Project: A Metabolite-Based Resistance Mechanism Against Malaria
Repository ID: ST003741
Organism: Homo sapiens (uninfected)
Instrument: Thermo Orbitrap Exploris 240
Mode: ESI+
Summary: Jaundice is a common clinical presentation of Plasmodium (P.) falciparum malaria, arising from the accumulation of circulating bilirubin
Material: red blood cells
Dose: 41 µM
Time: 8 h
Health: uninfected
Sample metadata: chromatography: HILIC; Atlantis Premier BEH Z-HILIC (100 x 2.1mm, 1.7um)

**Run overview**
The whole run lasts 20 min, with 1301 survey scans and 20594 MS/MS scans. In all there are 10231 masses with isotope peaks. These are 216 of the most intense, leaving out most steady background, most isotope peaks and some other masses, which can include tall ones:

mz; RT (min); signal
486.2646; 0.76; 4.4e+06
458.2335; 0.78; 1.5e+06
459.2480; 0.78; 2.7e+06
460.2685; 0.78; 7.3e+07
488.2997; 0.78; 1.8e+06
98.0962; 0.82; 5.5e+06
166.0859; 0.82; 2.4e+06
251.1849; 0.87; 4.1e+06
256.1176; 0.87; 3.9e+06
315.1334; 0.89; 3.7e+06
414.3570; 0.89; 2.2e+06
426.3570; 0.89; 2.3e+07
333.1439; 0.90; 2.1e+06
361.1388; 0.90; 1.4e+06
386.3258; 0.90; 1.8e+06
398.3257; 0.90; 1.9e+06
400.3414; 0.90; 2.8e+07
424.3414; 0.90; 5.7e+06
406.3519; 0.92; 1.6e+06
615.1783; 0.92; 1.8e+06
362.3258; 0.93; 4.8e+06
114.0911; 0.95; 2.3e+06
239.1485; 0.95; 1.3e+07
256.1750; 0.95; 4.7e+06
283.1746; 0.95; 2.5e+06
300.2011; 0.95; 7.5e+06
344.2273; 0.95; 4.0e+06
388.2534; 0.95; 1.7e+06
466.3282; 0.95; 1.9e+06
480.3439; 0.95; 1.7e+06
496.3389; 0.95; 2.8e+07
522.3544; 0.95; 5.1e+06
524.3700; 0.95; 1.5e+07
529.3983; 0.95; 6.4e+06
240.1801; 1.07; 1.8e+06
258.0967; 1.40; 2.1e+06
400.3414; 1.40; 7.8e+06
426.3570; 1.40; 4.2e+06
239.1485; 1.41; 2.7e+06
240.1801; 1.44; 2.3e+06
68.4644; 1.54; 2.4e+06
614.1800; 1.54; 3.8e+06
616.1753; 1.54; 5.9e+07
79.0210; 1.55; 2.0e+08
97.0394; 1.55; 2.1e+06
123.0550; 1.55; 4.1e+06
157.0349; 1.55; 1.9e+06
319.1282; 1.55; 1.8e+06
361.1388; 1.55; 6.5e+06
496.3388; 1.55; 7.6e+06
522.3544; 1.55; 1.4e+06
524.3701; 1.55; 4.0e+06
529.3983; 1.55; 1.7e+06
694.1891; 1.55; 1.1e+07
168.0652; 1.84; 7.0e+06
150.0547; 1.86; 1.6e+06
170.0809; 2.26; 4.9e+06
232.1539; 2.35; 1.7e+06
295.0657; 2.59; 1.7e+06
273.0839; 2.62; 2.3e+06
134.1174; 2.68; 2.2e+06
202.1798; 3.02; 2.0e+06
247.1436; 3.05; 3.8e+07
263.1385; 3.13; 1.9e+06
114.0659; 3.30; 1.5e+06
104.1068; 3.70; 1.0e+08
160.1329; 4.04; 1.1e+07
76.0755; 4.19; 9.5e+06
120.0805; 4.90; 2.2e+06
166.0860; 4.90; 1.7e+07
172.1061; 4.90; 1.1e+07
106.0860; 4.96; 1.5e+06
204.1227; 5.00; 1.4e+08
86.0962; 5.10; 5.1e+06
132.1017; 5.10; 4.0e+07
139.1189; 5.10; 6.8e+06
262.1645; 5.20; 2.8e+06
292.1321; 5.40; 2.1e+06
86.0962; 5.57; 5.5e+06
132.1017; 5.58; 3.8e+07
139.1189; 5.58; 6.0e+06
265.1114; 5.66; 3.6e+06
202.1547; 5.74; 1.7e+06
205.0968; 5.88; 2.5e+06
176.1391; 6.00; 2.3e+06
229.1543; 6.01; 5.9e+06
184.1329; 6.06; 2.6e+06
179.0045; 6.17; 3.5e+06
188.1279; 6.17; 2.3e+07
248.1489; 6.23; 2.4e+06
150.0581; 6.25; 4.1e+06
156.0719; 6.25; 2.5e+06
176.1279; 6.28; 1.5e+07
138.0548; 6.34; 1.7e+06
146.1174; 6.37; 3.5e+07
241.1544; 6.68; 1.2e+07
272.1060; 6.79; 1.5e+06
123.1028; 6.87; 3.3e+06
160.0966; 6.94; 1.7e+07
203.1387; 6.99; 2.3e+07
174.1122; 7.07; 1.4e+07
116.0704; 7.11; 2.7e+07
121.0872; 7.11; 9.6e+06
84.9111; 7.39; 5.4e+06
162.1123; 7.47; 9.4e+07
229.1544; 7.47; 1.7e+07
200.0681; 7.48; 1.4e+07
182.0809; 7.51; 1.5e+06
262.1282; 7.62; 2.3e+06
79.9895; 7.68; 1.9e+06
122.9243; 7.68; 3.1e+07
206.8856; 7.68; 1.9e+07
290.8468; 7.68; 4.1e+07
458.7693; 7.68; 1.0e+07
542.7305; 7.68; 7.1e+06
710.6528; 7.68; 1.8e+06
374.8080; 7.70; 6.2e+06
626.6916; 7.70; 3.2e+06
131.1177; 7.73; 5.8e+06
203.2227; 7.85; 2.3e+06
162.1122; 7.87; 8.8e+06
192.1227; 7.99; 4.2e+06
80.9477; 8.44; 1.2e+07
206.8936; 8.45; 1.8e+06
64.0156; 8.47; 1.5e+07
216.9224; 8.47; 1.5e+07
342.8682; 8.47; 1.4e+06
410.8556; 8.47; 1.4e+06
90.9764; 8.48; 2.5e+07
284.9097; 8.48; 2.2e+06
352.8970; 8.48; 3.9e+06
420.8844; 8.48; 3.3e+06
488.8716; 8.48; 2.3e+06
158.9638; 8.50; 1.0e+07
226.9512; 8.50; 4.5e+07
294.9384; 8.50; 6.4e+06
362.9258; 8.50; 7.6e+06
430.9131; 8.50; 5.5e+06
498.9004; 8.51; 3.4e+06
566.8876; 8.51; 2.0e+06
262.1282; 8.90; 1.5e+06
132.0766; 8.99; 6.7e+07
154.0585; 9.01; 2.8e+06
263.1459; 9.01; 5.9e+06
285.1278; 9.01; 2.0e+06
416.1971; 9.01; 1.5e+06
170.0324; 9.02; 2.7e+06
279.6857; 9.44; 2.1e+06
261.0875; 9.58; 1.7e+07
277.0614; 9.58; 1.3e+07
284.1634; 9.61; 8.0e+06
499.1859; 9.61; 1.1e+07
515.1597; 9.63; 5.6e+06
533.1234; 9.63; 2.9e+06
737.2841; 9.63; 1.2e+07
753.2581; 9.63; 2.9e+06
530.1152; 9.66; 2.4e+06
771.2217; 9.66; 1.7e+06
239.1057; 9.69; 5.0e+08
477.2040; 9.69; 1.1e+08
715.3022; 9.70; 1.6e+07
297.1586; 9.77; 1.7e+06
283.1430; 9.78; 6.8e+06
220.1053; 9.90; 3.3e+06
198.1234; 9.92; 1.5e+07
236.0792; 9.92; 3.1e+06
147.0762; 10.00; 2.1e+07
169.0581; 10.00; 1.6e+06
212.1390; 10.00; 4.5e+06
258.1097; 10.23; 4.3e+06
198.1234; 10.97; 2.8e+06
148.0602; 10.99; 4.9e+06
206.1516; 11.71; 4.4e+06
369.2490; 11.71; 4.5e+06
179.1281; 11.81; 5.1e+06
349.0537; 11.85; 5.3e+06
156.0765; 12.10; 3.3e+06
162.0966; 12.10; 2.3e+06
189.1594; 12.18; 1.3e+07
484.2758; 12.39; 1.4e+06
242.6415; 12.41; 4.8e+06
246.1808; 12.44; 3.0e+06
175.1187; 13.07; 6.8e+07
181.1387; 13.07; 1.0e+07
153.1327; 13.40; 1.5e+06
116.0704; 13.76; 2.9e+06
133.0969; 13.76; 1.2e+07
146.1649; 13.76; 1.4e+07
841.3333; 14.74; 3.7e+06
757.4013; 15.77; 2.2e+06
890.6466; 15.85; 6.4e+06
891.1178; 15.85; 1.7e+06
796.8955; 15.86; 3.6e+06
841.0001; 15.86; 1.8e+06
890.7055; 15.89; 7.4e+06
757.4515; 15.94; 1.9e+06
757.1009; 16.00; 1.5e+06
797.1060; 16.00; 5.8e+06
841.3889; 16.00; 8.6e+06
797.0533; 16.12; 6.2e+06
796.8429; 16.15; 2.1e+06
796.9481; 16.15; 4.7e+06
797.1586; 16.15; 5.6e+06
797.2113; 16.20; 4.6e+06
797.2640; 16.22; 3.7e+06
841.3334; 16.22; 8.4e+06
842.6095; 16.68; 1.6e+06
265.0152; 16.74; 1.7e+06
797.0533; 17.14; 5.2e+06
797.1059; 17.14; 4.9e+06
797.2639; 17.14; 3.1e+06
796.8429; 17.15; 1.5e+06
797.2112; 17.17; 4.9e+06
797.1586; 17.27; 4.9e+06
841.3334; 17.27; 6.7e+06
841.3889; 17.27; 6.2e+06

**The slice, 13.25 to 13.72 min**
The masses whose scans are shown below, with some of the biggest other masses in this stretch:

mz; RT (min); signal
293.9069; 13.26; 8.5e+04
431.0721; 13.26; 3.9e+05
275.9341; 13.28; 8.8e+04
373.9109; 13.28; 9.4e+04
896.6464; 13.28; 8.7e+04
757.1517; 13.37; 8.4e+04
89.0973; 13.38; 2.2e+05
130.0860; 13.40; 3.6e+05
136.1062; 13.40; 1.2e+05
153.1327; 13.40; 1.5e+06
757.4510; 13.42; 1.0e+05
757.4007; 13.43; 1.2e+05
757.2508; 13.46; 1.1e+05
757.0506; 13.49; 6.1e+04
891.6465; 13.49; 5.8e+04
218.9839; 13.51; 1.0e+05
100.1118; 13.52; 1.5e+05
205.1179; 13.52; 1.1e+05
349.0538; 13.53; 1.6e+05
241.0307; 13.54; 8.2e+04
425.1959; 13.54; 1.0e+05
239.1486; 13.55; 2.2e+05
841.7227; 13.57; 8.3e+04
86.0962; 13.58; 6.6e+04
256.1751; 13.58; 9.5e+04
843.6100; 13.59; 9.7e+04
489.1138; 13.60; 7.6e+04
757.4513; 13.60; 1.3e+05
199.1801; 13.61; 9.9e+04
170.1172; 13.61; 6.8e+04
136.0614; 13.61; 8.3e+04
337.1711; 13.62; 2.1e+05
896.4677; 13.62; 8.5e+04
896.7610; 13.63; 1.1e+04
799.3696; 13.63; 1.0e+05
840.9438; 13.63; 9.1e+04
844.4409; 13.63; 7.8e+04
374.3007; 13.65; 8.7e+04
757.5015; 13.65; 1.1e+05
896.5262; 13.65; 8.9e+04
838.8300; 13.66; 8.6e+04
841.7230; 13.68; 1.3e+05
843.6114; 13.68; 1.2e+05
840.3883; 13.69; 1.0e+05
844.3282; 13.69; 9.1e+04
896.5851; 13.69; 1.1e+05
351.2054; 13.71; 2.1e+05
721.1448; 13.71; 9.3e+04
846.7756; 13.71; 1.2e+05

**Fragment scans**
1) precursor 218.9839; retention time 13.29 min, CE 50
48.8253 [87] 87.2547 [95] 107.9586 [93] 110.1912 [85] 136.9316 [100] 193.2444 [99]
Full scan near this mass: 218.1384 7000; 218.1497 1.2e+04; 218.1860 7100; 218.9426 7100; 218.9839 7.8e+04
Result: Likely inorganic or metal-containing ion. This scan alone may not settle the call. Estimated probability 0.78.

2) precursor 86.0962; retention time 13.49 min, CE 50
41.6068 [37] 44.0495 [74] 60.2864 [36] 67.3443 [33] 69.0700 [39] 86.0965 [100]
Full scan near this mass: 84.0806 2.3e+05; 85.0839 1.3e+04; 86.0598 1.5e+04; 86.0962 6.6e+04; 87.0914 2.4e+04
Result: Composition C5H12N+; not identified further. May be an in-source fragment. Estimated probability 1.00.
Annotated peaks: 86.0965: C5H12N+ (precursor); 69.0700: C5H9+ (NH3 lost); 44.0495: C2H6N+ (C3H6 lost)

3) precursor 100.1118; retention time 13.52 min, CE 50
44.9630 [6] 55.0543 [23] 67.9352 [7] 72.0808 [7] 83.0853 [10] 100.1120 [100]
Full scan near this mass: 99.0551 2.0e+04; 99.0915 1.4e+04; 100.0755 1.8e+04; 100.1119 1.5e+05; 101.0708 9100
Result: Likely formula C6H13N ([M+H]+, ion C6H14N+). Estimated probability 0.86.
Candidates for C6H13N [M+H]+, with the chance of each: Cyclohexylamine, NC1CCCCC1 (18%); Hexamethyleneimine, C1CCCNCC1 (7%); 1,2-dimethylcyclobutan-1-amine, CC1CCC1(C)N (6%); none of these (69%)
Annotated peaks: 100.1120: C6H14N+ (precursor); 83.0853: C6H11+ (NH3 lost); 72.0808: C4H10N+ (C2H4 lost); 55.0543: C4H7+ (C2H7N lost)

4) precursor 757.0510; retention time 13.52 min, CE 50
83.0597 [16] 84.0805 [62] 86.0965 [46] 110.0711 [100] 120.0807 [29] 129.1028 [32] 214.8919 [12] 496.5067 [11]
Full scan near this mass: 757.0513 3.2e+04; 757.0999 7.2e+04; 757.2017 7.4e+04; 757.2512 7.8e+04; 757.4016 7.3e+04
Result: Low-mass fragments fit 120.0807 C8H10N+, 110.0711 C5H8N3+, 86.0965 C5H12N+, 84.0805 C5H10N+. Commonly read as 120.0807 (phenylalanine immonium), 110.0711 (histidine immonium), 86.0965 (leucine or isoleucine immonium), though other structures fit. The spectrum may be mixed.

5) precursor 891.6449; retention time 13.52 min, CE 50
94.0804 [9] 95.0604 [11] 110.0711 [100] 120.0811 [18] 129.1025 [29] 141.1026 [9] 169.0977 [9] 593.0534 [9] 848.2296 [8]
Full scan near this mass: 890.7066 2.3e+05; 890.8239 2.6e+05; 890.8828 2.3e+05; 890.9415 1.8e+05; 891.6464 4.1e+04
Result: Low-mass fragments fit 141.1026 C7H13N2O+, 129.1025 C6H13N2O+, 120.0811 C8H10N+, 110.0711 C5H8N3+, 95.0604 C5H7N2+. Commonly read as 120.0811 (phenylalanine immonium), 110.0711 (histidine immonium), though other structures fit. The spectrum may be mixed.

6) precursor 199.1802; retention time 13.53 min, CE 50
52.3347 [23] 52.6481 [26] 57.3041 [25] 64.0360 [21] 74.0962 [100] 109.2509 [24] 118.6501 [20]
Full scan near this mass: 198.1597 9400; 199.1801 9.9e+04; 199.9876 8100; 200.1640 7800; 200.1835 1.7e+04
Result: Composition C11H23N2O+; not identified further. This scan alone may not settle the call. Much of the strong signal is not assigned to this ion.

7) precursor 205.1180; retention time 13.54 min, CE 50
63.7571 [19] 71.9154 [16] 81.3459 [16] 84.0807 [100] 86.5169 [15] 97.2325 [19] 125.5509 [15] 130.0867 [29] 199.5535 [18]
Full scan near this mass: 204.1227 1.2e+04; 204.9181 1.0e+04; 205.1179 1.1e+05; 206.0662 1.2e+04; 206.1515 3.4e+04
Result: Composition C8H17N2O4+; not identified further. Estimated probability 1.00.
Candidates for C8H16N2O4 [M+H]+, with the chance of each: CML - carboxymethyl lysine, NC(CCCCNCC(=O)O)C(=O)O (43%); none of these (57%)
Annotated peaks: 130.0867: C6H12NO2+ (C2H5NO2 lost); 84.0807: C5H10N+

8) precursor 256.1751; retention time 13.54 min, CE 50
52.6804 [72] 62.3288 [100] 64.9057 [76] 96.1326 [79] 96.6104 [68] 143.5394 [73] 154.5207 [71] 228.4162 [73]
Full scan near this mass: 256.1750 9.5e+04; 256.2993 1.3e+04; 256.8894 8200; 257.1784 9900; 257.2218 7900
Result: Composition C10H26NO6+; not identified further. Another ion of the same compound would help confirm this. Much of the strong signal is not assigned to this ion.

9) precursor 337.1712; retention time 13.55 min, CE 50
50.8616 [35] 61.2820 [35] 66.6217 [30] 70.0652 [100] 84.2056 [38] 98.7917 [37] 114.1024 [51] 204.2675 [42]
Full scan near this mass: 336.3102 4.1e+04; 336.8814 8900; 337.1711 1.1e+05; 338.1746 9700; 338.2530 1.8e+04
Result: Composition C12H25N4O7+; not identified further. This scan alone may not settle the call. Much of the strong signal is not assigned to this ion.

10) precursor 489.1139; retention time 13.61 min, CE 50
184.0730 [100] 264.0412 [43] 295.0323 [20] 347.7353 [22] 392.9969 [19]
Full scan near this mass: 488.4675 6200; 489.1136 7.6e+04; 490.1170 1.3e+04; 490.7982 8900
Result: Composition C14H27N4O11P2+; not identified further. Estimated probability 0.96.
Annotated peaks: 295.0323: C8H12N2O8P+; 264.0412: C12H11NO4P+; 184.0730: C5H15NO4P+

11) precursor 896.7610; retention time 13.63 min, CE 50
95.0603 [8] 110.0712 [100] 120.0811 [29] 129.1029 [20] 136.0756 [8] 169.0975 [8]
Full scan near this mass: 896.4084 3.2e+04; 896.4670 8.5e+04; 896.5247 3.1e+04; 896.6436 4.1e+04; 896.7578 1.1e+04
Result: Low-mass fragments fit 169.0975 C8H13N2O2+, 136.0756 C8H10NO+, 120.0811 C8H10N+, 110.0712 C5H8N3+, 95.0603 C5H7N2+. Commonly read as 120.0811 (phenylalanine immonium), 110.0712 (histidine immonium), though other structures fit. The spectrum may be mixed.

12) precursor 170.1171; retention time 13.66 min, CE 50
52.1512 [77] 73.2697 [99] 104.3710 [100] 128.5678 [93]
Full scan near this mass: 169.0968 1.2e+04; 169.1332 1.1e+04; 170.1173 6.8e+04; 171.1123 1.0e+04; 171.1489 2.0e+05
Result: Composition C9H16NO2+; not identified further. This scan alone may not settle the call. Much of the strong signal is not assigned to this ion.

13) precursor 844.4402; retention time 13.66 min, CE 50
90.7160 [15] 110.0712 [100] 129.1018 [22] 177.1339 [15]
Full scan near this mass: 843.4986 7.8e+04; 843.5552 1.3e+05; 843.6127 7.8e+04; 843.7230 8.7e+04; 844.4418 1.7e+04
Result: Ion formula probably C37H58N13O10+. This scan alone may not settle the call. Estimated probability 0.71. The spectrum may be mixed.
Annotated peaks: 177.1339: C6H17N4O2+; 129.1018: C6H13N2O+; 110.0712: C5H8N3+

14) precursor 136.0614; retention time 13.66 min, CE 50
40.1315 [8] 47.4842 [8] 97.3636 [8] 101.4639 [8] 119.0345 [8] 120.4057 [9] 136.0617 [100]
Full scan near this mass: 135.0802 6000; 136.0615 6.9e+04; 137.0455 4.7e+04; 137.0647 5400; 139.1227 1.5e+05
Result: Composition C5H6N5+; not identified further. This scan alone may not settle the call.

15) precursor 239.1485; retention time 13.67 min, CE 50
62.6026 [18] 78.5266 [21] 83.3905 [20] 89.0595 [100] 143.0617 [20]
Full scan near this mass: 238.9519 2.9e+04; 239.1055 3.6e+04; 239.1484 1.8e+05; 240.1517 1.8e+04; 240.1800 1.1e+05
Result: Composition C10H23O6+; not identified further. This scan alone may not settle the call. Estimated probability 0.96.
Candidates for C10H22O6 [M+H]+, with the chance of each: pentaethylene glycol, OCCOCCOCCOCCOCCO (41%); none of these (59%)
Annotated peaks: 89.0595: C4H9O2+

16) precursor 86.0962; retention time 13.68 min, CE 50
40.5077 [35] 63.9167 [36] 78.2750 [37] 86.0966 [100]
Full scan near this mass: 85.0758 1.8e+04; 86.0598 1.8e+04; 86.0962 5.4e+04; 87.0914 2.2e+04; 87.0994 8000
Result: Composition C5H12N+; not identified further. This scan alone may not settle the call.

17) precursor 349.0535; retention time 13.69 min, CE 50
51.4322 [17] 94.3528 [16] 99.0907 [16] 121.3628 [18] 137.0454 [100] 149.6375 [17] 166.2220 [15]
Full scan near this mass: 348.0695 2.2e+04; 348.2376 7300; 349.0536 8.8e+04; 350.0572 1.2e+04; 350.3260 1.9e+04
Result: Tentatively Inosine-5'-monophosphate, O=c1nc[nH]c2c1ncn2C1OC(COP(=O)(O)O)C(O)C1O or a related isomer (C10H13N4O8P, [M+H]+). This scan alone may not settle the call. Estimated probability 0.60.
Candidates for C10H13N4O8P [M+H]+, with the chance of each: Inosine-5'-monophosphate, O=c1nc[nH]c2c1ncn2C1OC(COP(=O)(O)O)C(O)C1O (44%); O=P(O)(O)OCC1OC(n2cnc3nc(O)ncc32)C(O)C1O (4%); none of these (52%)
Annotated peaks: 137.0454: C5H5N4O+; 99.0907: C5H11N2+

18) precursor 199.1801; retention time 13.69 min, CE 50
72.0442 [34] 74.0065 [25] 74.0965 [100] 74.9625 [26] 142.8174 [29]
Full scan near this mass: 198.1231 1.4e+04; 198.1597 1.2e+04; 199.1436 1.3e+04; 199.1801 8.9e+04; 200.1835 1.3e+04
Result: Likely formula C11H22N2O ([M+H]+, ion C11H23N2O+). Estimated probability 0.78. Likely class: Organic carbonic acids and derivatives.
Candidates for C11H22N2O [M+H]+, with the chance of each: 3-cyclohexyl-1,1-diethylurea, CCN(CC)C(=O)NC1CCCCC1 (11%); Cycluron, CN(C)C(=O)NC1CCCCCCC1 (3%); none of these (86%)
Annotated peaks: 74.0965: C4H12N+; 72.0442: C3H6NO+

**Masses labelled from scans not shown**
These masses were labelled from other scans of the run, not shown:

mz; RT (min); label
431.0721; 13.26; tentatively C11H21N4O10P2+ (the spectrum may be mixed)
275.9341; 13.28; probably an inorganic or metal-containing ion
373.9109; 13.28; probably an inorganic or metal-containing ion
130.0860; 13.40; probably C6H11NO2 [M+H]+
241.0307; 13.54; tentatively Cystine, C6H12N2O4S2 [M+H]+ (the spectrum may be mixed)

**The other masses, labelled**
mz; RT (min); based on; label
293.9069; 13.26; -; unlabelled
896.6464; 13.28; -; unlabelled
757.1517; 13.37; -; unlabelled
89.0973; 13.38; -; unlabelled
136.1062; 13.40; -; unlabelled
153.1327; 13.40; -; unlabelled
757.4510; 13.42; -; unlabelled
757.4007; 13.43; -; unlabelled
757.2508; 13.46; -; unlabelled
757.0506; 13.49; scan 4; unlabelled
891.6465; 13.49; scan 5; unlabelled
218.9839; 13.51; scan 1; probably an inorganic or metal-containing ion
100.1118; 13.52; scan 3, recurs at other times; probably C6H13N [M+H]+ (perhaps background, or a peak's tail)
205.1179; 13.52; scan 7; C8H17N2O4+
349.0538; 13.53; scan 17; tentatively Inosine-5'-monophosphate or an isomer, C10H13N4O8P [M+H]+
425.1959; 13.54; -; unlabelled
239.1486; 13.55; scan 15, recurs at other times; probably C10H23O6+ (perhaps background, or a peak's tail)
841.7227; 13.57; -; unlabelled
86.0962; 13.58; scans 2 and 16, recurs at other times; C5H12N+ (perhaps background, or a peak's tail)
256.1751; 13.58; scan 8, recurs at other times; probably C10H26NO6+ (the spectrum may be mixed) (perhaps background, or a peak's tail)
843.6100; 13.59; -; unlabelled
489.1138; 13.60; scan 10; C14H27N4O11P2+
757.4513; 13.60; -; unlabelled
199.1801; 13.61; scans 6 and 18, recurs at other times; probably C11H22N2O [M+H]+ (perhaps background, or a peak's tail)
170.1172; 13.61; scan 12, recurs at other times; probably C9H16NO2+ (the spectrum may be mixed) (perhaps background, or a peak's tail)
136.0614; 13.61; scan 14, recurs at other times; probably C5H6N5+ (perhaps background, or a peak's tail)
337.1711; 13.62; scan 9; probably C12H25N4O7+ (the spectrum may be mixed)
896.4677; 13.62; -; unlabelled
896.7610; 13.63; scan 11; unlabelled
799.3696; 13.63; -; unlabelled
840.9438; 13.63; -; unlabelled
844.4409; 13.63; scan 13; tentatively C37H58N13O10+ (the spectrum may be mixed)
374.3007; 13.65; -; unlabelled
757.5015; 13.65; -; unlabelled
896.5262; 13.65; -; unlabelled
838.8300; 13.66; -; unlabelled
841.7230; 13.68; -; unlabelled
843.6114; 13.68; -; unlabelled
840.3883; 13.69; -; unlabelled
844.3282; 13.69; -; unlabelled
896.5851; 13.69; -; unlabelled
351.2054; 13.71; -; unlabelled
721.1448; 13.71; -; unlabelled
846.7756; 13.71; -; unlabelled